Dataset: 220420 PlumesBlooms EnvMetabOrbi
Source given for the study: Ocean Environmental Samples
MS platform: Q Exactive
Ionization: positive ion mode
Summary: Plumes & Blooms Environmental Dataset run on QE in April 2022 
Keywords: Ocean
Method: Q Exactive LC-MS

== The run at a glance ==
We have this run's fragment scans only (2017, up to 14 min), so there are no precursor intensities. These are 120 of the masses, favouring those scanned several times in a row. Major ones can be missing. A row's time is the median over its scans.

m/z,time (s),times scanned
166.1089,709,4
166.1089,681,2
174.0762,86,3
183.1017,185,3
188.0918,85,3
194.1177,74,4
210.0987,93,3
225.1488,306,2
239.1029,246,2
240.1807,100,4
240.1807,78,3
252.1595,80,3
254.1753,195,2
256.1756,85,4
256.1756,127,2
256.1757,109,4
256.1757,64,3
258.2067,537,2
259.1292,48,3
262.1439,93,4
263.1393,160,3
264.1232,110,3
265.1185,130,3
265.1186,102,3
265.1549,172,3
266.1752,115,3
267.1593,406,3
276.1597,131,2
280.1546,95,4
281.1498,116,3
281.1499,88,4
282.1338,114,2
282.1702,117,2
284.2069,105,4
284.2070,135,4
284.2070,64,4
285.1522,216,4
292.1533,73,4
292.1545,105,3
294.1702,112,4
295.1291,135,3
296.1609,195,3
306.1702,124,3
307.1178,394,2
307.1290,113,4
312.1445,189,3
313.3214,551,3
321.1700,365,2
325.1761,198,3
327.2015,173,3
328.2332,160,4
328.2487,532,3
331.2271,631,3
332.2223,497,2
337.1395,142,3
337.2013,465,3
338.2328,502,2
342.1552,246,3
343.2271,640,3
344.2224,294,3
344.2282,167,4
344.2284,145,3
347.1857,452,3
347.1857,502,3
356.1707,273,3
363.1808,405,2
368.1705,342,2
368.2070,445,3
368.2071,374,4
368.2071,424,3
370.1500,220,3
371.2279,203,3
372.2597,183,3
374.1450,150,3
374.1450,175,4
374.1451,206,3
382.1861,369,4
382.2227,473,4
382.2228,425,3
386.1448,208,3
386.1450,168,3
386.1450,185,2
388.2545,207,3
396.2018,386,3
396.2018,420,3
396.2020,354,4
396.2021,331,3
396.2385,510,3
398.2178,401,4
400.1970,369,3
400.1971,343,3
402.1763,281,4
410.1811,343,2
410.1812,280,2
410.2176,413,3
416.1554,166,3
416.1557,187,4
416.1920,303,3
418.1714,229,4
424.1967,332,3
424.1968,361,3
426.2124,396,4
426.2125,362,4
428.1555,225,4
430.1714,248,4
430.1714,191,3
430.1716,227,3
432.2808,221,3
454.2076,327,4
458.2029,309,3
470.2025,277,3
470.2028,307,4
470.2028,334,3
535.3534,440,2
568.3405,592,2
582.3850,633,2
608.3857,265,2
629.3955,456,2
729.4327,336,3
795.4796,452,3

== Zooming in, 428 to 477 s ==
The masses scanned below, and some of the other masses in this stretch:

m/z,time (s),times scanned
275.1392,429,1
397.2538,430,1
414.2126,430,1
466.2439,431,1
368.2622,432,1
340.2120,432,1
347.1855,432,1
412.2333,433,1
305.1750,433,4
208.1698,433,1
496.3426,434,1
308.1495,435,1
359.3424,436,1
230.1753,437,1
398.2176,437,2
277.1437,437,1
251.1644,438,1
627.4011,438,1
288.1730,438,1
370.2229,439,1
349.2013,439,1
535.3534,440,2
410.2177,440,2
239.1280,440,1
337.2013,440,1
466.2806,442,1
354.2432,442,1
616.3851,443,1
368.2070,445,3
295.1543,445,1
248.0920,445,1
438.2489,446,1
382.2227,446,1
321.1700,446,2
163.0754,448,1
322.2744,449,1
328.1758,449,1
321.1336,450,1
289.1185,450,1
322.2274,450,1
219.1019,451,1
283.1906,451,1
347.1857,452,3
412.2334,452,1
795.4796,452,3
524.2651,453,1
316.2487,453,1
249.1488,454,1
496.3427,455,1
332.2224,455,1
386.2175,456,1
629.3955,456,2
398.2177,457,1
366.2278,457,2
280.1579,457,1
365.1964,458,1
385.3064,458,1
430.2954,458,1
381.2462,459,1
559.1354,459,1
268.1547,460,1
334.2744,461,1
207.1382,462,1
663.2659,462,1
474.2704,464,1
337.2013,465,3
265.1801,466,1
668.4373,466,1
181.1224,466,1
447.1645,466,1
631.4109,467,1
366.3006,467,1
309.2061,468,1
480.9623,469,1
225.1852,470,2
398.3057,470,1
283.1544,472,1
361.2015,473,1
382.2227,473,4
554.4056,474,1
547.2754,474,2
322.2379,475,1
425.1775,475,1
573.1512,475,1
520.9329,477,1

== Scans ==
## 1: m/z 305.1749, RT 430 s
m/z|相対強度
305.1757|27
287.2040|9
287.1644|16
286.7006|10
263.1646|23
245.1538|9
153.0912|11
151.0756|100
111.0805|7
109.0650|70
The ion is C18H25O4+. Confidence 1.00.
Fragment ions: 109.0650: C7H9O+ loss of C11H16O3; 111.0805: C7H11O+ loss of C11H14O3; 151.0756: C9H11O2+ loss of C9H14O2; 153.0912: C9H13O2+ loss of C9H12O2; 245.1538: C16H21O2+ loss of C2H4O2; 263.1646: C16H23O3+ loss of C2H2O; 287.1644: C18H23O3+ loss of H2O; 305.1757: C18H25O4+ (precursor)

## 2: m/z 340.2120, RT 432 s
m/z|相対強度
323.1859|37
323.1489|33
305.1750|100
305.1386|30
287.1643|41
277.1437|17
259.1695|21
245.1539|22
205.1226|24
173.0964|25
Ion C18H30NO5+, likely [M+NH4]+ of C18H26O5; structure open. Confidence 0.98.
Fragment ions: 173.0964: C12H13O+; 205.1226: C13H17O2+ loss of C5H13NO3; 245.1539: C16H21O2+; 259.1695: C17H23O2+; 277.1437: C16H21O4+; 287.1643: C18H23O3+ loss of 2 H2O + NH3; 305.1750: C18H25O4+ loss of H2O + NH3; 323.1859: C18H27O5+ loss of NH3

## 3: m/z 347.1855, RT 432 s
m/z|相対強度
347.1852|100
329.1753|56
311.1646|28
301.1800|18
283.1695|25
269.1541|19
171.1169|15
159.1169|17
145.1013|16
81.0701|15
The ion is C20H27O5+. Confidence 1.00.
Fragment ions: 81.0701: C6H9+; 145.1013: C11H13+; 159.1169: C12H15+ loss of C8H12O5; 171.1169: C13H15+ loss of C7H12O5; 269.1541: C18H21O2+ loss of C2H6O3; 283.1695: C19H23O2+ loss of CH2O2 + H2O; 301.1800: C19H25O3+ loss of CH2O2; 311.1646: C20H23O3+ loss of 2 H2O; 329.1753: C20H25O4+ loss of H2O; 347.1852: C20H27O5+ (precursor)

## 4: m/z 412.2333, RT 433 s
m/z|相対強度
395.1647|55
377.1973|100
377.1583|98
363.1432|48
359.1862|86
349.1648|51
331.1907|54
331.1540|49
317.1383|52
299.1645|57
Ion C21H34NO7+, likely [M+NH4]+ of C21H30O7; structure open. Confidence 0.96.
Fragment ions: 299.1645: C19H23O3+; 317.1383: C18H21O5+; 331.1540: C19H23O5+; 331.1907: C20H27O4+; 349.1648: C19H25O6+; 359.1862: C21H27O5+ loss of 2 H2O + NH3; 377.1973: C21H29O6+ loss of H2O + NH3

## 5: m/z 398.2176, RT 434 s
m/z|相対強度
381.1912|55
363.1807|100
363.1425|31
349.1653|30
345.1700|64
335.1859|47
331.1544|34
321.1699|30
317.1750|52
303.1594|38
Ion C20H32NO7+, likely [M+NH4]+ of C20H28O7; structure open. Confidence 0.96.
Fragment ions: 303.1594: C18H23O4+; 317.1750: C19H25O4+; 321.1699: C18H25O5+ loss of C2H7NO2; 331.1544: C19H23O5+; 335.1859: C19H27O5+ loss of CH5NO2; 345.1700: C20H25O5+ loss of 2 H2O + NH3; 349.1653: C19H25O6+; 363.1807: C20H27O6+ loss of H2O + NH3; 381.1912: C20H29O7+ loss of NH3

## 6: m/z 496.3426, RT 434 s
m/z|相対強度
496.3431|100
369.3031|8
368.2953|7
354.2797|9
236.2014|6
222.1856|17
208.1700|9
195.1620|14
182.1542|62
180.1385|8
The ion is C31H46NO4+. Confidence 0.91.
Fragment ions: 180.1385: C11H18NO+; 182.1542: C11H20NO+; 208.1700: C13H22NO+; 222.1856: C14H24NO+; 236.2014: C15H26NO+; 354.2797: C24H36NO+ loss of C7H10O3; 368.2953: C25H38NO+ loss of C6H8O3; 369.3031: C25H39NO+•; 496.3431: C31H46NO4+ (precursor)

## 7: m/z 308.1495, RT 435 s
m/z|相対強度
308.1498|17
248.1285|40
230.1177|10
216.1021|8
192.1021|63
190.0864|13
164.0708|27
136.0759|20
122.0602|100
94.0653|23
The ion is C16H22NO5+. Confidence 1.00.
Fragment ions: 94.0653: C6H8N+; 122.0602: C7H8NO+ loss of C9H14O4; 136.0759: C8H10NO+ loss of C8H12O4; 164.0708: C9H10NO2+ loss of C7H12O3; 190.0864: C11H12NO2+ loss of C5H10O3; 192.1021: C11H14NO2+ loss of C5H8O3; 216.1021: C13H14NO2+ loss of C3H8O3; 230.1177: C14H16NO2+ loss of C2H6O3; 248.1285: C14H18NO3+ loss of C2H4O2; 308.1498: C16H22NO5+ (precursor)

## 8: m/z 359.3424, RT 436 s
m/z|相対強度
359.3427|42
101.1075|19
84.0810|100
Ion formula probably C24H43N2+. Confidence 0.86.
Fragment ions: 84.0810: C5H10N+; 101.1075: C5H13N2+; 359.3427: C24H43N2+ (precursor)

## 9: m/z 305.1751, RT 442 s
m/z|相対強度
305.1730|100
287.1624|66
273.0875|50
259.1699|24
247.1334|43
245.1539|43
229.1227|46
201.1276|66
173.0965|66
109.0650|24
Precursor loses CH2O2 to 259.1699, C2H4O2 to 245.1539. Fragments with one fitting formula: 109.0650 C7H9O+.

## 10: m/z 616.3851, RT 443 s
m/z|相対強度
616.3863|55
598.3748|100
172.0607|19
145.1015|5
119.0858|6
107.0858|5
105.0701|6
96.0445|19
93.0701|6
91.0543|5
The ion is C35H54NO8+. Confidence 0.98.
Fragment ions: 91.0543: C7H7+; 93.0701: C7H9+; 96.0445: C5H6NO+; 105.0701: C8H9+; 107.0858: C8H11+; 119.0858: C9H11+; 145.1015: C11H13+; 172.0607: C7H10NO4+; 598.3748: C35H52NO7+ loss of H2O; 616.3863: C35H54NO8+ (precursor)

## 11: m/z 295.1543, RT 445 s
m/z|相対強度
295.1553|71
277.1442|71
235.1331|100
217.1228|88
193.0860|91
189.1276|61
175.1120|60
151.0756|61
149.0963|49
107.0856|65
Ion C16H23O5+, likely [M+H]+ of C16H22O5; structure open. Confidence 0.78.
Fragment ions: 107.0856: C8H11+ loss of C8H12O5; 149.0963: C10H13O+ loss of C6H10O4; 151.0756: C9H11O2+ loss of C7H12O3; 175.1120: C12H15O+ loss of C4H8O4; 189.1276: C13H17O+ loss of C3H6O4; 193.0860: C11H13O3+ loss of C5H10O2; 217.1228: C14H17O2+ loss of C2H6O3; 235.1331: C14H19O3+ loss of C2H4O2; 277.1442: C16H21O4+ loss of H2O; 295.1553: C16H23O5+ (precursor)

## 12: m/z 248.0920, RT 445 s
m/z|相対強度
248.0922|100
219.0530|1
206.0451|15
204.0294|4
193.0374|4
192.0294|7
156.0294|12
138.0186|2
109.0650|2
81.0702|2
Ion C13H14NO4+, likely [M+H]+ of C13H13NO4; structure open. Confidence 0.95. Class: Pyrans.
Fragment ions: 81.0702: C6H9+ loss of C7H5NO4; 109.0650: C7H9O+ loss of C6H5NO3; 138.0186: C6H4NO3+ loss of C7H10O; 156.0294: C6H6NO4+ loss of C7H8; 192.0294: C9H6NO4+ loss of C4H8; 193.0374: C9H7NO4+•; 204.0294: C10H6NO4+ loss of C3H8; 206.0451: C10H8NO4+ loss of C3H6; 248.0922: C13H14NO4+ (precursor)
Candidates for C13H13NO4 [M+H]+, with the chance of each: 0.22 C=C1NC(=O)c2c1oc(C=CCCC)c(O)c2=O (in silico); 0.78 something else

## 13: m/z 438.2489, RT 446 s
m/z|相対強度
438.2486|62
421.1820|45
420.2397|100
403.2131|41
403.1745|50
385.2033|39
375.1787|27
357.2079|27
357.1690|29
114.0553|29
The ion is C23H36NO7+. Confidence 0.96.
Fragment ions: 403.2131: C23H31O6+ loss of H2O + NH3; 420.2397: C23H34NO6+ loss of H2O; 438.2486: C23H36NO7+ (precursor)

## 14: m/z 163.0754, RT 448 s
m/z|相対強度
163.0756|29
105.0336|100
Ion C10H11O2+, likely [M+H]+ of C10H10O2; structure open. Confidence 0.90.
Fragment ions: 105.0336: C7H5O+ loss of C3H6O; 163.0756: C10H11O2+ (precursor)
Candidates for C10H10O2 [M+H]+, with the chance of each: 0.13 Allyl benzoate, C=CCOC(=O)c1ccccc1; 0.13 Benzoylacetone, CC(=O)CC(=O)c1ccccc1; 0.08 1-(7-methoxycyclohepta-1,3,4,6-tetraen-1-yl)ethanone, COC1=CC=C=CC=C1C(C)=O; 0.66 something else

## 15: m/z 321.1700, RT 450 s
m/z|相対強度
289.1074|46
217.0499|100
The ion is C18H25O5+. This scan alone may not settle the call. Some main peaks are unassigned, so the spectrum may be mixed.

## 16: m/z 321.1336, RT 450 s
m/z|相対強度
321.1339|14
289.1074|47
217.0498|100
Ion C17H21O6+, likely [M+H]+ of C17H20O6; structure open. Confidence 0.94.
Fragment ions: 217.0498: C12H9O4+ loss of C5H12O2; 289.1074: C16H17O5+ loss of CH4O; 321.1339: C17H21O6+ (precursor)

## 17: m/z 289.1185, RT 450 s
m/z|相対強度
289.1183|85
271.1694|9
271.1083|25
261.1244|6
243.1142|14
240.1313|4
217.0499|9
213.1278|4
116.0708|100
The ion is C15H17N2O4+. This ion alone may not settle the call. Confidence 0.94.
Fragment ions: 116.0708: C5H10NO2+ loss of C10H7NO2; 217.0499: C12H9O4+ loss of C3H8N2; 261.1244: C14H17N2O3+ loss of CO; 271.1083: C15H15N2O3+ loss of H2O; 289.1183: C15H17N2O4+ (precursor)

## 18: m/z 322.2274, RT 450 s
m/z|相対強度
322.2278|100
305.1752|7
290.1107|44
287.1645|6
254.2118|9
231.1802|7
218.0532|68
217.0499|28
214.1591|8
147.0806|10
Unassigned.

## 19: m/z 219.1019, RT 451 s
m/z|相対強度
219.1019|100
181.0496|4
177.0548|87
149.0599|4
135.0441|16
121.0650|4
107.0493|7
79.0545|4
The ion is C13H15O3+. Confidence 1.00.
Fragment ions: 79.0545: C6H7+ loss of C7H8O3; 107.0493: C7H7O+ loss of C6H8O2; 121.0650: C8H9O+ loss of C5H6O2; 135.0441: C8H7O2+ loss of C5H8O; 149.0599: C9H9O2+ loss of C4H6O; 177.0548: C10H9O3+ loss of C3H6; 219.1019: C13H15O3+ (precursor)

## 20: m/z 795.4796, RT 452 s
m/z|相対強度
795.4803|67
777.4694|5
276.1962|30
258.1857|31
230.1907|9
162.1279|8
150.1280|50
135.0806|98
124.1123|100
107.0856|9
Fragments with one fitting formula: 162.1279 C11H16N+, 150.1280 C10H16N+, 135.0806 C9H11O+, 124.1123 C8H14N+, 107.0856 C8H11+.

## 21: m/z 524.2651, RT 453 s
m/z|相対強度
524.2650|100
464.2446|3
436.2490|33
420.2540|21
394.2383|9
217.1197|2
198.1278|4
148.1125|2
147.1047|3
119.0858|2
Tentative formulas, best first: C30H38NO7+ 0.80. Top candidate: [M+H]+ of C30H37NO7. Assuming C30H38NO7+: assigned ions: 464.2446 C28H34NO5+, 436.2490 C27H34NO4+, 420.2540 C27H34NO3+, 394.2383 C25H32NO3+, 198.1278 C14H16N+, 148.1125 C10H14N+, 119.0858 C9H11+.

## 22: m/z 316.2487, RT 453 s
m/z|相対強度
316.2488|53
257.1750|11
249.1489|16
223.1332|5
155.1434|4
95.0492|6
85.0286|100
acylcarnitine; CAR 10:0; C17H33NO4; [M+H]+.
Fragment ions: 85.0286: C4H5O2+; 95.0492: C6H7O+; 155.1434: C10H19O+ loss of C7H15NO3; 257.1750: C14H25O4+ loss of C3H9N; 316.2488: C17H34NO4+ (precursor)

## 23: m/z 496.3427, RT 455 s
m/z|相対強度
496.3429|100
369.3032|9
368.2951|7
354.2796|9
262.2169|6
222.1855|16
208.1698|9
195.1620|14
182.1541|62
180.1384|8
The ion is C31H46NO4+. Confidence 0.91.
Fragment ions: 180.1384: C11H18NO+; 182.1541: C11H20NO+; 208.1698: C13H22NO+; 222.1855: C14H24NO+; 262.2169: C17H28NO+; 354.2796: C24H36NO+ loss of C7H10O3; 368.2951: C25H38NO+ loss of C6H8O3; 369.3032: C25H39NO+•; 496.3429: C31H46NO4+ (precursor)

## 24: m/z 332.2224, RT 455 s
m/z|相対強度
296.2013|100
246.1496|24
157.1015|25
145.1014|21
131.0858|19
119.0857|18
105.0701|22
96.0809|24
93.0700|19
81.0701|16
The ion is C20H30NO3+. Confidence 1.00.
Fragment ions: 81.0701: C6H9+; 93.0700: C7H9+; 96.0809: C6H10N+; 105.0701: C8H9+; 119.0857: C9H11+; 131.0858: C10H11+; 145.1014: C11H13+ loss of C9H17NO3; 157.1015: C12H13+ loss of C8H17NO3; 246.1496: C15H20NO2+ loss of C5H10O; 296.2013: C20H26NO+ loss of 2 H2O

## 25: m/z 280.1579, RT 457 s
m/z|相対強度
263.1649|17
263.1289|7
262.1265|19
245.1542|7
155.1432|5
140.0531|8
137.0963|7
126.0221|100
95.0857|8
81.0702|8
Level 3: C12H25NO4S | [M+H]+ | Tau-C10:0 or isomer | CCCCCCCCCC(=O)NCCS(=O)(=O)O.
Fragment ions: 81.0702: C6H9+; 95.0857: C7H11+; 126.0221: C2H8NO3S+ loss of C10H18O; 155.1432: C10H19O+ loss of C2H7NO3S

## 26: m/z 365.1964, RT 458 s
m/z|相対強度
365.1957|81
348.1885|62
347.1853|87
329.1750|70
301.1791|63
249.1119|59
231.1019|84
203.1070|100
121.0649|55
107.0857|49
The ion is C20H29O6+. Confidence 1.00.
Fragment ions: 107.0857: C8H11+; 121.0649: C8H9O+; 203.1070: C13H15O2+ loss of C7H14O4; 231.1019: C14H15O3+ loss of C6H14O3; 249.1119: C14H17O4+ loss of C6H12O2; 329.1750: C20H25O4+ loss of 2 H2O; 347.1853: C20H27O5+ loss of H2O; 365.1957: C20H29O6+ (precursor)

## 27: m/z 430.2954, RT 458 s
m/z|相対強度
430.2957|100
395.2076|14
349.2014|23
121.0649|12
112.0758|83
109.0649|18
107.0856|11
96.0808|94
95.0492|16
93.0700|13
The ion is C26H40NO4+. Confidence 1.00.
Fragment ions: 93.0700: C7H9+; 95.0492: C6H7O+; 96.0808: C6H10N+; 107.0856: C8H11+; 109.0649: C7H9O+; 112.0758: C6H10NO+; 121.0649: C8H9O+; 430.2957: C26H40NO4+ (precursor)

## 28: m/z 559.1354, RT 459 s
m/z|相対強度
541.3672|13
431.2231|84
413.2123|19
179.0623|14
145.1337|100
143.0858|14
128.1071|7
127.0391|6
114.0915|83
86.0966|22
Fragments with one fitting formula: 145.1337 C7H17N2O+, 143.0858 C11H11+, 128.1071 C7H14NO+, 127.0391 C6H7O3+, 114.0915 C6H12NO+, 86.0966 C5H12N+.

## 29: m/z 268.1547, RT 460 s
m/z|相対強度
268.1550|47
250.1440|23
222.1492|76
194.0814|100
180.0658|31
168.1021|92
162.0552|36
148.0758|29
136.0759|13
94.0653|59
Ion C14H22NO4+, likely [M+H]+ of C14H21NO4; structure open. Confidence 0.99.
Fragment ions: 94.0653: C6H8N+ loss of C8H14O4; 136.0759: C8H10NO+ loss of C6H12O3; 148.0758: C9H10NO+ loss of C5H12O3; 168.1021: C9H14NO2+ loss of C5H8O2; 180.0658: C9H10NO3+ loss of C5H12O; 194.0814: C10H12NO3+ loss of C4H10O; 222.1492: C13H20NO2+ loss of CH2O2; 250.1440: C14H20NO3+ loss of H2O; 268.1550: C14H22NO4+ (precursor)

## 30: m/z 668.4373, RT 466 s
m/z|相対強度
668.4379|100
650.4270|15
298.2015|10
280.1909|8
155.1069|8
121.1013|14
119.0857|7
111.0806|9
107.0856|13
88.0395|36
The ion is C36H62NO10+. Confidence 0.99.
Fragment ions: 88.0395: C3H6NO2+; 107.0856: C8H11+; 111.0806: C7H11O+; 119.0857: C9H11+; 121.1013: C9H13+; 155.1069: C9H15O2+; 280.1909: C16H26NO3+; 298.2015: C16H28NO4+; 650.4270: C36H60NO9+ loss of H2O; 668.4379: C36H62NO10+ (precursor)

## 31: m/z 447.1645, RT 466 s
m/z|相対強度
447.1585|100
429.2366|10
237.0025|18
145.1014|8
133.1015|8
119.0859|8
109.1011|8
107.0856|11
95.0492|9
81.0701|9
Fragments with one fitting formula: 145.1014 C11H13+, 133.1015 C10H13+, 119.0859 C9H11+, 109.1011 C8H13+, 107.0856 C8H11+, 95.0492 C6H7O+, 81.0701 C6H9+.

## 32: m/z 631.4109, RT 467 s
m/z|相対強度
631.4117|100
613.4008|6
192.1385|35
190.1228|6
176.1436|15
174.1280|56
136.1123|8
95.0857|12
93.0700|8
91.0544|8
Tentative formulas, best first: C39H55N2O5+ 0.79. Top candidate: [M+H]+ of C39H54N2O5. Assuming C39H55N2O5+: fragments: 613.4008 C39H53N2O4+, 192.1385 C12H18NO+, 190.1228 C12H16NO+, 176.1436 C12H18N+, 174.1280 C12H16N+, 136.1123 C9H14N+, 95.0857 C7H11+, 93.0700 C7H9+, 91.0544 C7H7+. Precursor loses H2O to 613.4008.

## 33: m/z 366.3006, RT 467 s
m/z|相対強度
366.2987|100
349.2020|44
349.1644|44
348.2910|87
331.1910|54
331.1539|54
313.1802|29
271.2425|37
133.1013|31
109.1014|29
The ion is C22H40NO3+. Confidence 1.00.
Fragment ions: 109.1014: C8H13+; 133.1013: C10H13+; 271.2425: C20H31+; 348.2910: C22H38NO2+ loss of H2O; 366.2987: C22H40NO3+ (precursor)

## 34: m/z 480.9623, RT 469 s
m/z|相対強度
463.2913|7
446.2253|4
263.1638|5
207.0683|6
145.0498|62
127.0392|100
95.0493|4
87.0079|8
Fragments with one fitting formula: 145.0498 C6H9O4+, 127.0392 C6H7O3+, 87.0079 C3H3O3+.

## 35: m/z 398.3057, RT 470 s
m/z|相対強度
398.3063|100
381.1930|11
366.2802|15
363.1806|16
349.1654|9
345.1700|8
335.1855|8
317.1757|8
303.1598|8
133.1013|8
Ion formula probably C26H40NO2+. Confidence 0.72.
Fragment ions: 133.1013: C10H13+; 366.2802: C25H36NO+ loss of CH4O; 398.3063: C26H40NO2+ (precursor)

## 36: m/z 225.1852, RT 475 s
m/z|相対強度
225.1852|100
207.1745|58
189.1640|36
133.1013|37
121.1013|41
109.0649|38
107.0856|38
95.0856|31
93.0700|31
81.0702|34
The ion is C14H25O2+. Confidence 1.00.
Fragment ions: 81.0702: C6H9+ loss of C8H16O2; 93.0700: C7H9+ loss of C7H16O2; 95.0856: C7H11+ loss of C7H14O2; 107.0856: C8H11+ loss of C6H14O2; 109.0649: C7H9O+ loss of C7H16O; 121.1013: C9H13+ loss of C5H12O2; 189.1640: C14H21+ loss of 2 H2O; 207.1745: C14H23O+ loss of H2O; 225.1852: C14H25O2+ (precursor)

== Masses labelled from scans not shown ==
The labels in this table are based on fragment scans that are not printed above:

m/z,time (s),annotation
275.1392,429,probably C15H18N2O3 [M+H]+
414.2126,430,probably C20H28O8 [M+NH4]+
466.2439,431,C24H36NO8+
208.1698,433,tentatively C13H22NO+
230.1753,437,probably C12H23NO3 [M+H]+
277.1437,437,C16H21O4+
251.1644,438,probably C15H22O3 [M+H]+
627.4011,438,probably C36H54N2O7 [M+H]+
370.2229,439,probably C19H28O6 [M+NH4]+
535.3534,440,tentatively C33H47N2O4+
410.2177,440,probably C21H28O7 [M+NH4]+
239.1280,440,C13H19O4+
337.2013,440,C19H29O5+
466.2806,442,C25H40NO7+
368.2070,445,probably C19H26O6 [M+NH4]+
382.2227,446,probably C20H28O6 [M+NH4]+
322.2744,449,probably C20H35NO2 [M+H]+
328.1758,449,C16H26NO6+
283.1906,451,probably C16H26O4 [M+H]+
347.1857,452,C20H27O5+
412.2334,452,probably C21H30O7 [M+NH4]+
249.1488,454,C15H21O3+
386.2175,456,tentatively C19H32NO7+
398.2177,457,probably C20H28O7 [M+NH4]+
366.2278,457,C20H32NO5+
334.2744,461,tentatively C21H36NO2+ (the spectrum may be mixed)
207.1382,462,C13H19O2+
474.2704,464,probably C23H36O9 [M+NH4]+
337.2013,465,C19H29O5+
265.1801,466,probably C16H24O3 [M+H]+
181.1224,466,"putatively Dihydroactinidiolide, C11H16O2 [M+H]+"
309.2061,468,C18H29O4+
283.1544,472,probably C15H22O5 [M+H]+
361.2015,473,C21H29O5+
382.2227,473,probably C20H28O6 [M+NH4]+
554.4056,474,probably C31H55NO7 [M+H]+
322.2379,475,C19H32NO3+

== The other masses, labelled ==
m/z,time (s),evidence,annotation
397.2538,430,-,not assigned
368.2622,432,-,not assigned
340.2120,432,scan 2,probably C18H26O5 [M+NH4]+
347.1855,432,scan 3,C20H27O5+
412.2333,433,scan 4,probably C21H30O7 [M+NH4]+
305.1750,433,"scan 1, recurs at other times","C18H25O4+ (perhaps background, or a peak's tail)"
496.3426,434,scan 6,C31H46NO4+
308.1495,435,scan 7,C16H22NO5+
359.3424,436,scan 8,tentatively C24H43N2+
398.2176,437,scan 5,probably C20H28O7 [M+NH4]+
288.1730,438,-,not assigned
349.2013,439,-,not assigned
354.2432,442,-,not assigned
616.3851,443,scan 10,C35H54NO8+
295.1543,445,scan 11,probably C16H22O5 [M+H]+
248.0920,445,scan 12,probably C13H13NO4 [M+H]+
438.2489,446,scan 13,C23H36NO7+
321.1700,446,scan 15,probably C18H25O5+ (the spectrum may be mixed)
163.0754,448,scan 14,probably C10H10O2 [M+H]+
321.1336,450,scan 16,probably C17H20O6 [M+H]+
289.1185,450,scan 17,probably C15H17N2O4+
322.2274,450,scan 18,not assigned
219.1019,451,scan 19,C13H15O3+
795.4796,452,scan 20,not assigned
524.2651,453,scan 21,not assigned
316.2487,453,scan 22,"CAR 10:0, C17H33NO4 [M+H]+"
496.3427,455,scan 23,C31H46NO4+
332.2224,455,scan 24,C20H30NO3+
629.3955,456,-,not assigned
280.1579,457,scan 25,"tentatively Tau-C10:0 or an isomer, C12H25NO4S [M+H]+"
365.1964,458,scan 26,C20H29O6+
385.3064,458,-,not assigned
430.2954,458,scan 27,C26H40NO4+
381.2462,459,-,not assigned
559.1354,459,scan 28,not assigned
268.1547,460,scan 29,probably C14H21NO4 [M+H]+
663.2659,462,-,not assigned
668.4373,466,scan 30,C36H62NO10+
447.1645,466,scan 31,not assigned
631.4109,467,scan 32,not assigned
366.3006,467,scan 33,C22H40NO3+
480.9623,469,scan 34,not assigned
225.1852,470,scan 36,C14H25O2+
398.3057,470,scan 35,tentatively C26H40NO2+
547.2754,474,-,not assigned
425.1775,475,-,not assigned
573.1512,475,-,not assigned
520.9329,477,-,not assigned